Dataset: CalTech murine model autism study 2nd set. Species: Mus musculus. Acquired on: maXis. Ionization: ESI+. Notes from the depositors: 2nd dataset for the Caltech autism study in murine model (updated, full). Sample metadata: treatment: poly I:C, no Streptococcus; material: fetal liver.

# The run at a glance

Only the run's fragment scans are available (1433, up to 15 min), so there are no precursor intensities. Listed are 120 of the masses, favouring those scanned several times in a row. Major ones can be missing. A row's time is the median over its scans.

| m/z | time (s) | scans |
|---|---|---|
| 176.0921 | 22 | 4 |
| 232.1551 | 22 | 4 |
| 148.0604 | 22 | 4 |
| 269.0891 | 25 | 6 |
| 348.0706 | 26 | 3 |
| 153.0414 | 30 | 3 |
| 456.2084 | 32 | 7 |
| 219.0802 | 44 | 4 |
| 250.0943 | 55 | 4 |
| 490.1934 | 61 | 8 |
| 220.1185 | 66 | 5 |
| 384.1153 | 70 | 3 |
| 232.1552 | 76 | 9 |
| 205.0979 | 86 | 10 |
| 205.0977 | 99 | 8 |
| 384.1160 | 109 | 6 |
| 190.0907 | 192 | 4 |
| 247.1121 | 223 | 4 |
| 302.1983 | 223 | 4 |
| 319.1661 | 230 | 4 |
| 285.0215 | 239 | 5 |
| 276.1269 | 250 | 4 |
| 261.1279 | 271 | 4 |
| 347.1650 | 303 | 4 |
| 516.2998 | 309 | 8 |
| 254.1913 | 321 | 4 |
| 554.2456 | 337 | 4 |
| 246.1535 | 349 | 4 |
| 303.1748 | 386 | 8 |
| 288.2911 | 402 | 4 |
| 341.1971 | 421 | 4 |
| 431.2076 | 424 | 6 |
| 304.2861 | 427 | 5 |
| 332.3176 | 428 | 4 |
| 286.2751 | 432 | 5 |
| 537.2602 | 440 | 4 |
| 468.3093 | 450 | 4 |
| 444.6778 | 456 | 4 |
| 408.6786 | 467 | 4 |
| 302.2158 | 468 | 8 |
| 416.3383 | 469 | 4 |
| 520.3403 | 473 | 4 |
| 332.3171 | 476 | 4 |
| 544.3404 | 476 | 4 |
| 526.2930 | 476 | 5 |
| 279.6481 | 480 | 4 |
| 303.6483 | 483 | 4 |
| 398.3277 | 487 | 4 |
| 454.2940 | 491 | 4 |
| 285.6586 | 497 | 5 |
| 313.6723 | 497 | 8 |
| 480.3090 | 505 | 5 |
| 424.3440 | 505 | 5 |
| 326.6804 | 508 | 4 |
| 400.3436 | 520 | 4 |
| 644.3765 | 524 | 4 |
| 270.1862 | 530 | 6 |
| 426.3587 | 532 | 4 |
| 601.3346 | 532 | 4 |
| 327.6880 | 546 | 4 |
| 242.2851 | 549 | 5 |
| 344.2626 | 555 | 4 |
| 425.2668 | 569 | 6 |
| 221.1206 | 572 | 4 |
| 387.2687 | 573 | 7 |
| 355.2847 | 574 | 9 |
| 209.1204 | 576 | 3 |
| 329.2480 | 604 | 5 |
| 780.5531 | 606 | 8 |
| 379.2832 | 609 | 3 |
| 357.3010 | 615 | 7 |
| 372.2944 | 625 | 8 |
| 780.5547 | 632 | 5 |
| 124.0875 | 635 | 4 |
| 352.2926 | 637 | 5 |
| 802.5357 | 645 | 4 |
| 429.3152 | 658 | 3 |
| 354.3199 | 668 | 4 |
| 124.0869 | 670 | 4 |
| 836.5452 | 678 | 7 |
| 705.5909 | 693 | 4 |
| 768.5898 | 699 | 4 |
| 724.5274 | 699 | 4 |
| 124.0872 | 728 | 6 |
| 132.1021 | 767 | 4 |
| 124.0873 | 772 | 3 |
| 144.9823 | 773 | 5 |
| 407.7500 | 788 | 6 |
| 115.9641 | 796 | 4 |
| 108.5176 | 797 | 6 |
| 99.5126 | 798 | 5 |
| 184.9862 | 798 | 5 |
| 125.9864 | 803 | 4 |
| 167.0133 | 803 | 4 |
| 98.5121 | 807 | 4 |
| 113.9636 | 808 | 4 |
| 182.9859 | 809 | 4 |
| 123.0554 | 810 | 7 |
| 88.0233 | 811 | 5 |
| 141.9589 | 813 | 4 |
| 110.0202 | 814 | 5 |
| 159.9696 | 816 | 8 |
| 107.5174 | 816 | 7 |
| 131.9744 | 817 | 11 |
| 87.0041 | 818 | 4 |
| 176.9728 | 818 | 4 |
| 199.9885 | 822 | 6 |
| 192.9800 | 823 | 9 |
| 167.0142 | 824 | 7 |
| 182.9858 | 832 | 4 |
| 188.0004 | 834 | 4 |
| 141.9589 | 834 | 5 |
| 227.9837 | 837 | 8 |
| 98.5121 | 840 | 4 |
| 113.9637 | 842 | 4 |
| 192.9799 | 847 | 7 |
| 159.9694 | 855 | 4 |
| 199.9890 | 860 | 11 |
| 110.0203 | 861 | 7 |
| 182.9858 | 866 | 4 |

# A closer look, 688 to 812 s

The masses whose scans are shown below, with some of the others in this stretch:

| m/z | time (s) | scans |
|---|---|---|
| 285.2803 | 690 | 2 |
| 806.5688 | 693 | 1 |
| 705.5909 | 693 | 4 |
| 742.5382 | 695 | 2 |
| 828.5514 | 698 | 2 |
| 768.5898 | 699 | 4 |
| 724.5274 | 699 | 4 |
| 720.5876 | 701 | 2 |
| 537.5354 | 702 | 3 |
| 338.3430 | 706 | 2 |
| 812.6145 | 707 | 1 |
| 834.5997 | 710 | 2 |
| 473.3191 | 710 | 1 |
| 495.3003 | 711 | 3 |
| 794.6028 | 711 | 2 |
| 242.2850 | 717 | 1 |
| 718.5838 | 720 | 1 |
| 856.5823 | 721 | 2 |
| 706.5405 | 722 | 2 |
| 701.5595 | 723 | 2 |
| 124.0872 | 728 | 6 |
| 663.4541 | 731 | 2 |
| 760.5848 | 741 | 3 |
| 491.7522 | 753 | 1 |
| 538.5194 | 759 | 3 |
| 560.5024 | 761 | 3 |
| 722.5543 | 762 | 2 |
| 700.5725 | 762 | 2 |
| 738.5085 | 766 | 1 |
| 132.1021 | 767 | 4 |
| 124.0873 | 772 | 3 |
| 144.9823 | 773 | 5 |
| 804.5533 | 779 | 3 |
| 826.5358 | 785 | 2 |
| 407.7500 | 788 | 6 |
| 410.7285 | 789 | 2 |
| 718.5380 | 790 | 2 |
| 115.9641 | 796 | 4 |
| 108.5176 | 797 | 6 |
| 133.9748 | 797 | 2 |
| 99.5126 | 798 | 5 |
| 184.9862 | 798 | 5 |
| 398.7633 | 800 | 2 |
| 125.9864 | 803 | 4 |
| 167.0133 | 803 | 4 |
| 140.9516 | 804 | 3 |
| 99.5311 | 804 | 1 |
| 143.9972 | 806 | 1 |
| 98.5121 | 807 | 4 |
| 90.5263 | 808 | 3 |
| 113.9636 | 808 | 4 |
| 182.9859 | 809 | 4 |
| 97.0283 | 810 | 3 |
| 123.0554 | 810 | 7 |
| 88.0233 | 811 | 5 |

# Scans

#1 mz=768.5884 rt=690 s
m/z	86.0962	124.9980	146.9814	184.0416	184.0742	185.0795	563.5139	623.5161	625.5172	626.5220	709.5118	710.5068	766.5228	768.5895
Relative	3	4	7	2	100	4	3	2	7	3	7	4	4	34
Likely the lipid PC O-36:4 (C44H82NO7P, [M+H]+).
Peaks:
184.0742: C5H15NO4P+
709.5118: C41H74O7P+
768.5895: C44H83NO7P+ precursor

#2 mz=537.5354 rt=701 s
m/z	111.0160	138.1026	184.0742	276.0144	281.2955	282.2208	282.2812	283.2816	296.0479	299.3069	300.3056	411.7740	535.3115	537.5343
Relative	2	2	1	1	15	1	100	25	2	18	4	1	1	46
The ion is C34H69N2O2+. A better scan would help confirm this.

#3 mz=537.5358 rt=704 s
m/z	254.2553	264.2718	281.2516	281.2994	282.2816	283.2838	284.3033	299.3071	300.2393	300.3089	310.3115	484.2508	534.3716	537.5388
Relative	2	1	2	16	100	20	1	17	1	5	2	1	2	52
Tentative composition C34H69N2O2+. A better scan would help confirm this.

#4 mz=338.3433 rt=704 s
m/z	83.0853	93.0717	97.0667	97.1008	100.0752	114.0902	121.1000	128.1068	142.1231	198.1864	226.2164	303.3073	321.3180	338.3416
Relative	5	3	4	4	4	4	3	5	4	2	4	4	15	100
Tentatively the lipid FA 22:1 amide (C22H43NO, [M+H]+).

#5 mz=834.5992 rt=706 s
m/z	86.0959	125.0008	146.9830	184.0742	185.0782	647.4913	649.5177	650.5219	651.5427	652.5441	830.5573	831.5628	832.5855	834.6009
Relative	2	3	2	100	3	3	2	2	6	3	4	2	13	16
The ion is C46H86NNaO8P+. Another ion of the same compound would help confirm this.

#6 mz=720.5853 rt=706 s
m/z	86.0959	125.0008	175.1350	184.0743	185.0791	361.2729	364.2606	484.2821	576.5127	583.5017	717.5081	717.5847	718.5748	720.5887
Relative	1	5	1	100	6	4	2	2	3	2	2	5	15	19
Likely the lipid PC O-32:0 (C40H82NO7P, [M+H]+).
Peaks:
361.2729: C23H37O3+
720.5887: C40H83NO7P+ precursor

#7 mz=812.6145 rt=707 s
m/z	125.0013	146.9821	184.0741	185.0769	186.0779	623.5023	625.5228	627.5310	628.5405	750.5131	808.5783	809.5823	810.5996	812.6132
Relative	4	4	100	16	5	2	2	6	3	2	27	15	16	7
Ion C46H87NO8P+, likely [M+H]+ of C46H86NO8P; structure open. Likely class: Glycerophospholipids.
Peaks:
184.0741: C5H15NO4P+
627.5310: C41H71O4+
812.6132: C46H87NO8P+ precursor

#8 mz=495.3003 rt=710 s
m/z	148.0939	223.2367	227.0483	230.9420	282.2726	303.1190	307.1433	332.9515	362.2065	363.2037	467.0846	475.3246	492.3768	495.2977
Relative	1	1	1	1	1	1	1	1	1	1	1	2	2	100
The ion is C29H45NaO3P+. Another ion of the same compound would help confirm this.

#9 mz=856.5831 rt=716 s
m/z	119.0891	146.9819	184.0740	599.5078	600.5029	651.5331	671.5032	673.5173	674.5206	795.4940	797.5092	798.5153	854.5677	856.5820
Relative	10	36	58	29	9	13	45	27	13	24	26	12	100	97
Tentative composition C48H84NNaO8P+. A better scan would help confirm this.
Peaks:
146.9819: C2H5NaO4P+
797.5092: C45H75NaO8P+
856.5820: C48H84NNaO8P+ precursor

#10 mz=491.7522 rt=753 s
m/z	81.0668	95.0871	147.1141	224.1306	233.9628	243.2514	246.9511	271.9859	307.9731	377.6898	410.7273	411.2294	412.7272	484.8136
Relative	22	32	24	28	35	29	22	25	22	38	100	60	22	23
Unassigned.

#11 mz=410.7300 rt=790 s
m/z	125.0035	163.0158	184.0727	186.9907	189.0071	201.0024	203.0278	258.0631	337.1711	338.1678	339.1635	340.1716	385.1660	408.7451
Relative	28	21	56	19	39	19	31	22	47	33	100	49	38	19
Unassigned.

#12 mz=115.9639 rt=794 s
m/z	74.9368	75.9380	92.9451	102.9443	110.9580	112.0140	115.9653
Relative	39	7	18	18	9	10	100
Likely inorganic or metal-containing ion.

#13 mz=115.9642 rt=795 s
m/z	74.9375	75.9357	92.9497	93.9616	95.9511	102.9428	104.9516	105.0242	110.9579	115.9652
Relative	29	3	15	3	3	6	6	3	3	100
Likely inorganic or metal-containing ion.

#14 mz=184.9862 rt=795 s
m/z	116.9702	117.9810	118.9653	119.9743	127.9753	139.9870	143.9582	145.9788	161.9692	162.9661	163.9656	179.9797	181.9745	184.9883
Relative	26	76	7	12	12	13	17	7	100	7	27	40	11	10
Likely inorganic or metal-containing ion.

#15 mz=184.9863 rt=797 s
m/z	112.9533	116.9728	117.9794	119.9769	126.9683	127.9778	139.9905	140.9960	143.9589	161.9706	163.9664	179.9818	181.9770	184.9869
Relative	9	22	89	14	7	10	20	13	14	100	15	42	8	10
Likely inorganic or metal-containing ion.

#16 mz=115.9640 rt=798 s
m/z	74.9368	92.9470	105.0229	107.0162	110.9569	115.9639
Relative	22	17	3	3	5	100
Likely inorganic or metal-containing ion.

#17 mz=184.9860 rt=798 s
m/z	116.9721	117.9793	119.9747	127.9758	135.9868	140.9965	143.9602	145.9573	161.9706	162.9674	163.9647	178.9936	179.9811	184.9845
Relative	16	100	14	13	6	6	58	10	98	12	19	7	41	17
Likely inorganic or metal-containing ion.

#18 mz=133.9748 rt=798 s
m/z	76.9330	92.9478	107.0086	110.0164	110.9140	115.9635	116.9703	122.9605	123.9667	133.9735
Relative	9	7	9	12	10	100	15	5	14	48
Likely inorganic or metal-containing ion.

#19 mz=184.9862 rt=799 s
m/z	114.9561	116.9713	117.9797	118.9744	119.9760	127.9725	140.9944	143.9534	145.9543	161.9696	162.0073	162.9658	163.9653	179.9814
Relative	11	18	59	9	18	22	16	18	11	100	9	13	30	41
Likely inorganic or metal-containing ion.

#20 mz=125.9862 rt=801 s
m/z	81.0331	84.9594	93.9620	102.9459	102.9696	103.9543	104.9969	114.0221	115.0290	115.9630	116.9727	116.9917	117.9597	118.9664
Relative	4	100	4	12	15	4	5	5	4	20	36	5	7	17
Likely inorganic or metal-containing ion.

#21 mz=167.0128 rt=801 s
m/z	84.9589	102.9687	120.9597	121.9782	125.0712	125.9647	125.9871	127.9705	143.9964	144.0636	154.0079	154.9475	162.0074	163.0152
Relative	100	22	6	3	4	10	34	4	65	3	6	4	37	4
Likely inorganic or metal-containing ion.

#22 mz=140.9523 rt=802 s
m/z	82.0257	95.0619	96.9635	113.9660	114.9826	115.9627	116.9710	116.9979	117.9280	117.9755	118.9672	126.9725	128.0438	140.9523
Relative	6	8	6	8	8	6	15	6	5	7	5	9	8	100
Likely inorganic or metal-containing ion. A better scan would help confirm this.

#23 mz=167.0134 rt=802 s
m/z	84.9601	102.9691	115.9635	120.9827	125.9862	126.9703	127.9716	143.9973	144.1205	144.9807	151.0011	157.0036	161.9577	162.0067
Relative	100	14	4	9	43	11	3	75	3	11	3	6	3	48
Likely inorganic or metal-containing ion.

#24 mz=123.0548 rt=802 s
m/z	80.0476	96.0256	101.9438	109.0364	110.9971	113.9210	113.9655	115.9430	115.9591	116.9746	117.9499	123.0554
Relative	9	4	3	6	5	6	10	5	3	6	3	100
The ion is C6H7N2O+. A better scan would help confirm this.

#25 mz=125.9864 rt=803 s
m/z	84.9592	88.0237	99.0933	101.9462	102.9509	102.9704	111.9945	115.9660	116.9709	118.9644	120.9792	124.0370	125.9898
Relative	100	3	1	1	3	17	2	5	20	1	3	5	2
Likely inorganic or metal-containing ion.

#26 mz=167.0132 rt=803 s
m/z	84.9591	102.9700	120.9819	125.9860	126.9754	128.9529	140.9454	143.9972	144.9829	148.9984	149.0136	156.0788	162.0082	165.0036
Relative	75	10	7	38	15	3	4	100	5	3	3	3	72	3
Likely inorganic or metal-containing ion.

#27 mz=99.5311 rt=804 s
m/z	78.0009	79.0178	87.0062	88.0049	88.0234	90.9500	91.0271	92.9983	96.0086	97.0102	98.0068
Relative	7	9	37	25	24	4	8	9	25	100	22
Not annotated.

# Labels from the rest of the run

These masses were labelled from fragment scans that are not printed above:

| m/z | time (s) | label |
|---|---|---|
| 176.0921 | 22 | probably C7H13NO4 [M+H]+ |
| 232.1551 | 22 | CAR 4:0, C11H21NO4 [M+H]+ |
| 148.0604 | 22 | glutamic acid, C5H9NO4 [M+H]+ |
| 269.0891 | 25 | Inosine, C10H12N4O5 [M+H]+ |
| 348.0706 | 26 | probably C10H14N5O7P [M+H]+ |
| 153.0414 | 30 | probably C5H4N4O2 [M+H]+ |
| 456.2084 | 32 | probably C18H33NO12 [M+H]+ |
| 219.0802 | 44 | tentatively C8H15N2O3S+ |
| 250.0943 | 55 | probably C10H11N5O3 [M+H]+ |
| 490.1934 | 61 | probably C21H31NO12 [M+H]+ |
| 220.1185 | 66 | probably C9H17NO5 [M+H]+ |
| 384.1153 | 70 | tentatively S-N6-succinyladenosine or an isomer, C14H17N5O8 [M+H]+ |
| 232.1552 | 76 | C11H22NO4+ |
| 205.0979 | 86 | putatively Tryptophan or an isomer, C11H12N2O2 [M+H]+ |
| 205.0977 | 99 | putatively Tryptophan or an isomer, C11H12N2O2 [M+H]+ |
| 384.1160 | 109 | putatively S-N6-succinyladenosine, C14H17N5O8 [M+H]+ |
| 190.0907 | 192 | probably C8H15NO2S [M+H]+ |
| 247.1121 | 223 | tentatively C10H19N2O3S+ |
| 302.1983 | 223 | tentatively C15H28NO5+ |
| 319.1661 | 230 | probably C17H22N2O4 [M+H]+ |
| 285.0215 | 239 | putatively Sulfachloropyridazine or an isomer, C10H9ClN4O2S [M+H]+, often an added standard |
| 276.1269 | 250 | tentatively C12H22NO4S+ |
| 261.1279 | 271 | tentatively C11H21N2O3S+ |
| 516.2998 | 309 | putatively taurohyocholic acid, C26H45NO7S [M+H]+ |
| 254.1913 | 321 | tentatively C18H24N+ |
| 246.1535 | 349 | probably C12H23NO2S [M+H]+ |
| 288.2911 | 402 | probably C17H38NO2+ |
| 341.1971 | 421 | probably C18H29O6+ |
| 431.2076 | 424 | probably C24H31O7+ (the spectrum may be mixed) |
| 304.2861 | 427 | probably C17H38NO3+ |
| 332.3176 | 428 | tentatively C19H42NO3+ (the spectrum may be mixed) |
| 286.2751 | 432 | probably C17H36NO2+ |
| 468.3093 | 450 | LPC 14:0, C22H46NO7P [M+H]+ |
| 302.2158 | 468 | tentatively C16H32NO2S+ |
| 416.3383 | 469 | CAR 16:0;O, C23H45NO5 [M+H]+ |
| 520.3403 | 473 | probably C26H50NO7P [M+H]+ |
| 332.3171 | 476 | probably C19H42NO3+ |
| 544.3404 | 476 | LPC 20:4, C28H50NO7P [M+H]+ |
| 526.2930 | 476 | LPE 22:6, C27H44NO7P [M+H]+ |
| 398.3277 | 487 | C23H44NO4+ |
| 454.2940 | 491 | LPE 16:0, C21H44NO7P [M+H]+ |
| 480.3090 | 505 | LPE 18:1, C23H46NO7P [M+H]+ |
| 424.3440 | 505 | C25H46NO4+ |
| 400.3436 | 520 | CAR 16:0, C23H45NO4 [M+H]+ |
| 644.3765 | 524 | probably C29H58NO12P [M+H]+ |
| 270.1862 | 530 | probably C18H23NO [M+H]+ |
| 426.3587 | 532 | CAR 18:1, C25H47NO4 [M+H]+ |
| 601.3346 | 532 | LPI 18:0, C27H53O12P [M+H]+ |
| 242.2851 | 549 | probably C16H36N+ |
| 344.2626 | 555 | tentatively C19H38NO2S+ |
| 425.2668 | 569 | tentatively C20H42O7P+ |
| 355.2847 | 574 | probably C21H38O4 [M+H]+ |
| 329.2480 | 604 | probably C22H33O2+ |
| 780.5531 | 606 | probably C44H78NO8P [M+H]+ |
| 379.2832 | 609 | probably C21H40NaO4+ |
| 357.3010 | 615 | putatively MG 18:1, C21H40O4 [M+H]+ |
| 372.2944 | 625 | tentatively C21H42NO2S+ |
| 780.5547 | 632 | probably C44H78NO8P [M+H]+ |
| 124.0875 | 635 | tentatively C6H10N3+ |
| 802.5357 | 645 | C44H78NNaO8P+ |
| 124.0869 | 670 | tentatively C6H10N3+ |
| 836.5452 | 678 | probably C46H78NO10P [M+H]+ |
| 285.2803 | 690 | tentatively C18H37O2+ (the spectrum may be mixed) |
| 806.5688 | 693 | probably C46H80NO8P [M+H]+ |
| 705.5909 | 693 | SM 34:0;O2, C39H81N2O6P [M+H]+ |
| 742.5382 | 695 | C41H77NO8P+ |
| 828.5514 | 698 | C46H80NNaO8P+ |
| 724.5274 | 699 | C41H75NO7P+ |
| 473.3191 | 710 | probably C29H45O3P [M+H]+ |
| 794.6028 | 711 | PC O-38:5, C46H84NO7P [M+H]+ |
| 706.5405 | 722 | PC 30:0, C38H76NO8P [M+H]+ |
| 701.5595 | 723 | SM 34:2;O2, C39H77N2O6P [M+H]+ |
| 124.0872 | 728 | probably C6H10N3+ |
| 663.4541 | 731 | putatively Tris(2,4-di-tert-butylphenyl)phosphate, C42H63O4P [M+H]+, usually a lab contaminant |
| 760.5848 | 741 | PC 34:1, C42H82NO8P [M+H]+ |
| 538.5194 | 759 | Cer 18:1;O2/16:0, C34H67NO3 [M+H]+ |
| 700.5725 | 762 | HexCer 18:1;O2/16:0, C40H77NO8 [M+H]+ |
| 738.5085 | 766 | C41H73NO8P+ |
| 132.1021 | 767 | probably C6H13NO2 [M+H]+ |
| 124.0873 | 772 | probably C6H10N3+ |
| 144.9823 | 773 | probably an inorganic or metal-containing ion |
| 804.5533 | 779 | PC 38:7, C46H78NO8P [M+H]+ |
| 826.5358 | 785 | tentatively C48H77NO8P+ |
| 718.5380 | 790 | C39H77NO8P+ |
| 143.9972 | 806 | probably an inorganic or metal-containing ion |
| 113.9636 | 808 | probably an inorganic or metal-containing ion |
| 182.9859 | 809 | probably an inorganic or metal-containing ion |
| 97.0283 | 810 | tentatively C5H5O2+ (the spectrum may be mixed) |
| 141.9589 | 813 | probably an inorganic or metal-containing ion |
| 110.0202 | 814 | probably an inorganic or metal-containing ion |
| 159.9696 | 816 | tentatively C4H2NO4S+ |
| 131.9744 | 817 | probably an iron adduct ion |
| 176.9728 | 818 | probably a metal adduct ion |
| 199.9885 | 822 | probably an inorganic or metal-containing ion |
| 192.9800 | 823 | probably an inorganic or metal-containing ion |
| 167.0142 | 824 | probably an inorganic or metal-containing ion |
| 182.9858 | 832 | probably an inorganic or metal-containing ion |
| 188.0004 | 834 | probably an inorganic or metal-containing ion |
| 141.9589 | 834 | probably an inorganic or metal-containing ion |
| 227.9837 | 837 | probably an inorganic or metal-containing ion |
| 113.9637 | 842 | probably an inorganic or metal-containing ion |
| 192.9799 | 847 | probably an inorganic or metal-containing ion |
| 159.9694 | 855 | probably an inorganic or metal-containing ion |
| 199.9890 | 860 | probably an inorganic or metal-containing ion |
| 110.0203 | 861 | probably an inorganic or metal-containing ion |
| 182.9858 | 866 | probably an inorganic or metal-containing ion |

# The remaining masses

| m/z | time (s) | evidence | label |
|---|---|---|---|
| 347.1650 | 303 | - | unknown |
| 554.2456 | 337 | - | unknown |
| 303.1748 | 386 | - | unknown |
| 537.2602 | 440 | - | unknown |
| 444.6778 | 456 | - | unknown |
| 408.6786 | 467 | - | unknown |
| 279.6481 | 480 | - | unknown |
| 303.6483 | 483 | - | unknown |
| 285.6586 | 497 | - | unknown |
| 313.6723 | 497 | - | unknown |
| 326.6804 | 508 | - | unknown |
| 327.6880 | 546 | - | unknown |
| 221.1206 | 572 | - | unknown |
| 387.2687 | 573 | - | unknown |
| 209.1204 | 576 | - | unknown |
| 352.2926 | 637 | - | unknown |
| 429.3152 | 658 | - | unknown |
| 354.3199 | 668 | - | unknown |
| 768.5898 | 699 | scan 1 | likely PC O-36:4, C44H82NO7P [M+H]+ |
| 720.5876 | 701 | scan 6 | likely PC O-32:0, C40H82NO7P [M+H]+ |
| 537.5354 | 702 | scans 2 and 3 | probably C34H69N2O2+ |
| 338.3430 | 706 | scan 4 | tentatively FA 22:1 amide, C22H43NO [M+H]+, usually a lab contaminant |
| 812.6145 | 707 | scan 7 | probably C46H86NO8P [M+H]+ |
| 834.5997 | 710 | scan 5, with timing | probably [M+Na]+ of the molecule that gives 812.6145 (C46H86NO8P) |
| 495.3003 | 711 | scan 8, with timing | probably [M+Na]+ of the molecule that gives 473.3191 (C29H45O3P) |
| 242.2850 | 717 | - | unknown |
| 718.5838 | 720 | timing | probably [M+NH4]+ of the molecule that gives 701.5595 (SM 34:2;O2) |
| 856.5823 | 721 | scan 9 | tentatively C48H84NNaO8P+ |
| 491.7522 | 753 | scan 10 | unknown |
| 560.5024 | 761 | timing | probably [M+Na]+ of the molecule that gives 538.5194 (Cer 18:1;O2/16:0) |
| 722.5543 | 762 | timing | probably [M+Na]+ of the molecule that gives 700.5725 (HexCer 18:1;O2/16:0) |
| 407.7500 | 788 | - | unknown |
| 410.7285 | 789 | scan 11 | unknown |
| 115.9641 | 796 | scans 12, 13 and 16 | probably an inorganic or metal-containing ion |
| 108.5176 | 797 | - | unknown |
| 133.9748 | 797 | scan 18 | probably an inorganic or metal-containing ion |
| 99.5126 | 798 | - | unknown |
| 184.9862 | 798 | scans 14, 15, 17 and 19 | probably an inorganic or metal-containing ion |
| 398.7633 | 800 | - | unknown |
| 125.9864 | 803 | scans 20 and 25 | probably an inorganic or metal-containing ion |
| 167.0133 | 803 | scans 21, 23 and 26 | probably an inorganic or metal-containing ion |
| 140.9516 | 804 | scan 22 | probably an inorganic or metal-containing ion |
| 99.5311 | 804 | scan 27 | unknown |
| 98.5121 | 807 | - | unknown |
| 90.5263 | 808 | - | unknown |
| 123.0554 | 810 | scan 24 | probably C6H7N2O+ |
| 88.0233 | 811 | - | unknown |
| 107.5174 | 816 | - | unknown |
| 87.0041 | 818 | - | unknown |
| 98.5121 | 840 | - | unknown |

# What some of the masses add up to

- At 707 s, 2 masses probably come from one molecule, C46H86NO8P: 812.6145 [M+H]+ and 834.5997 [M+Na]+.
- At 710 s, 2 masses probably come from one molecule, C29H45O3P: 473.3191 [M+H]+ and 495.3003 [M+Na]+.
- At 723 s, 2 masses probably come from one molecule, SM 34:2;O2 (C39H77N2O6P): 701.5595 [M+H]+ and 718.5838 [M+NH4]+.
- At 759 s, 2 masses probably come from one molecule, Cer 18:1;O2/16:0 (C34H67NO3): 538.5194 [M+H]+ and 560.5024 [M+Na]+.
- At 762 s, 2 masses probably come from one molecule, HexCer 18:1;O2/16:0 (C40H77NO8): 700.5725 [M+H]+ and 722.5543 [M+Na]+.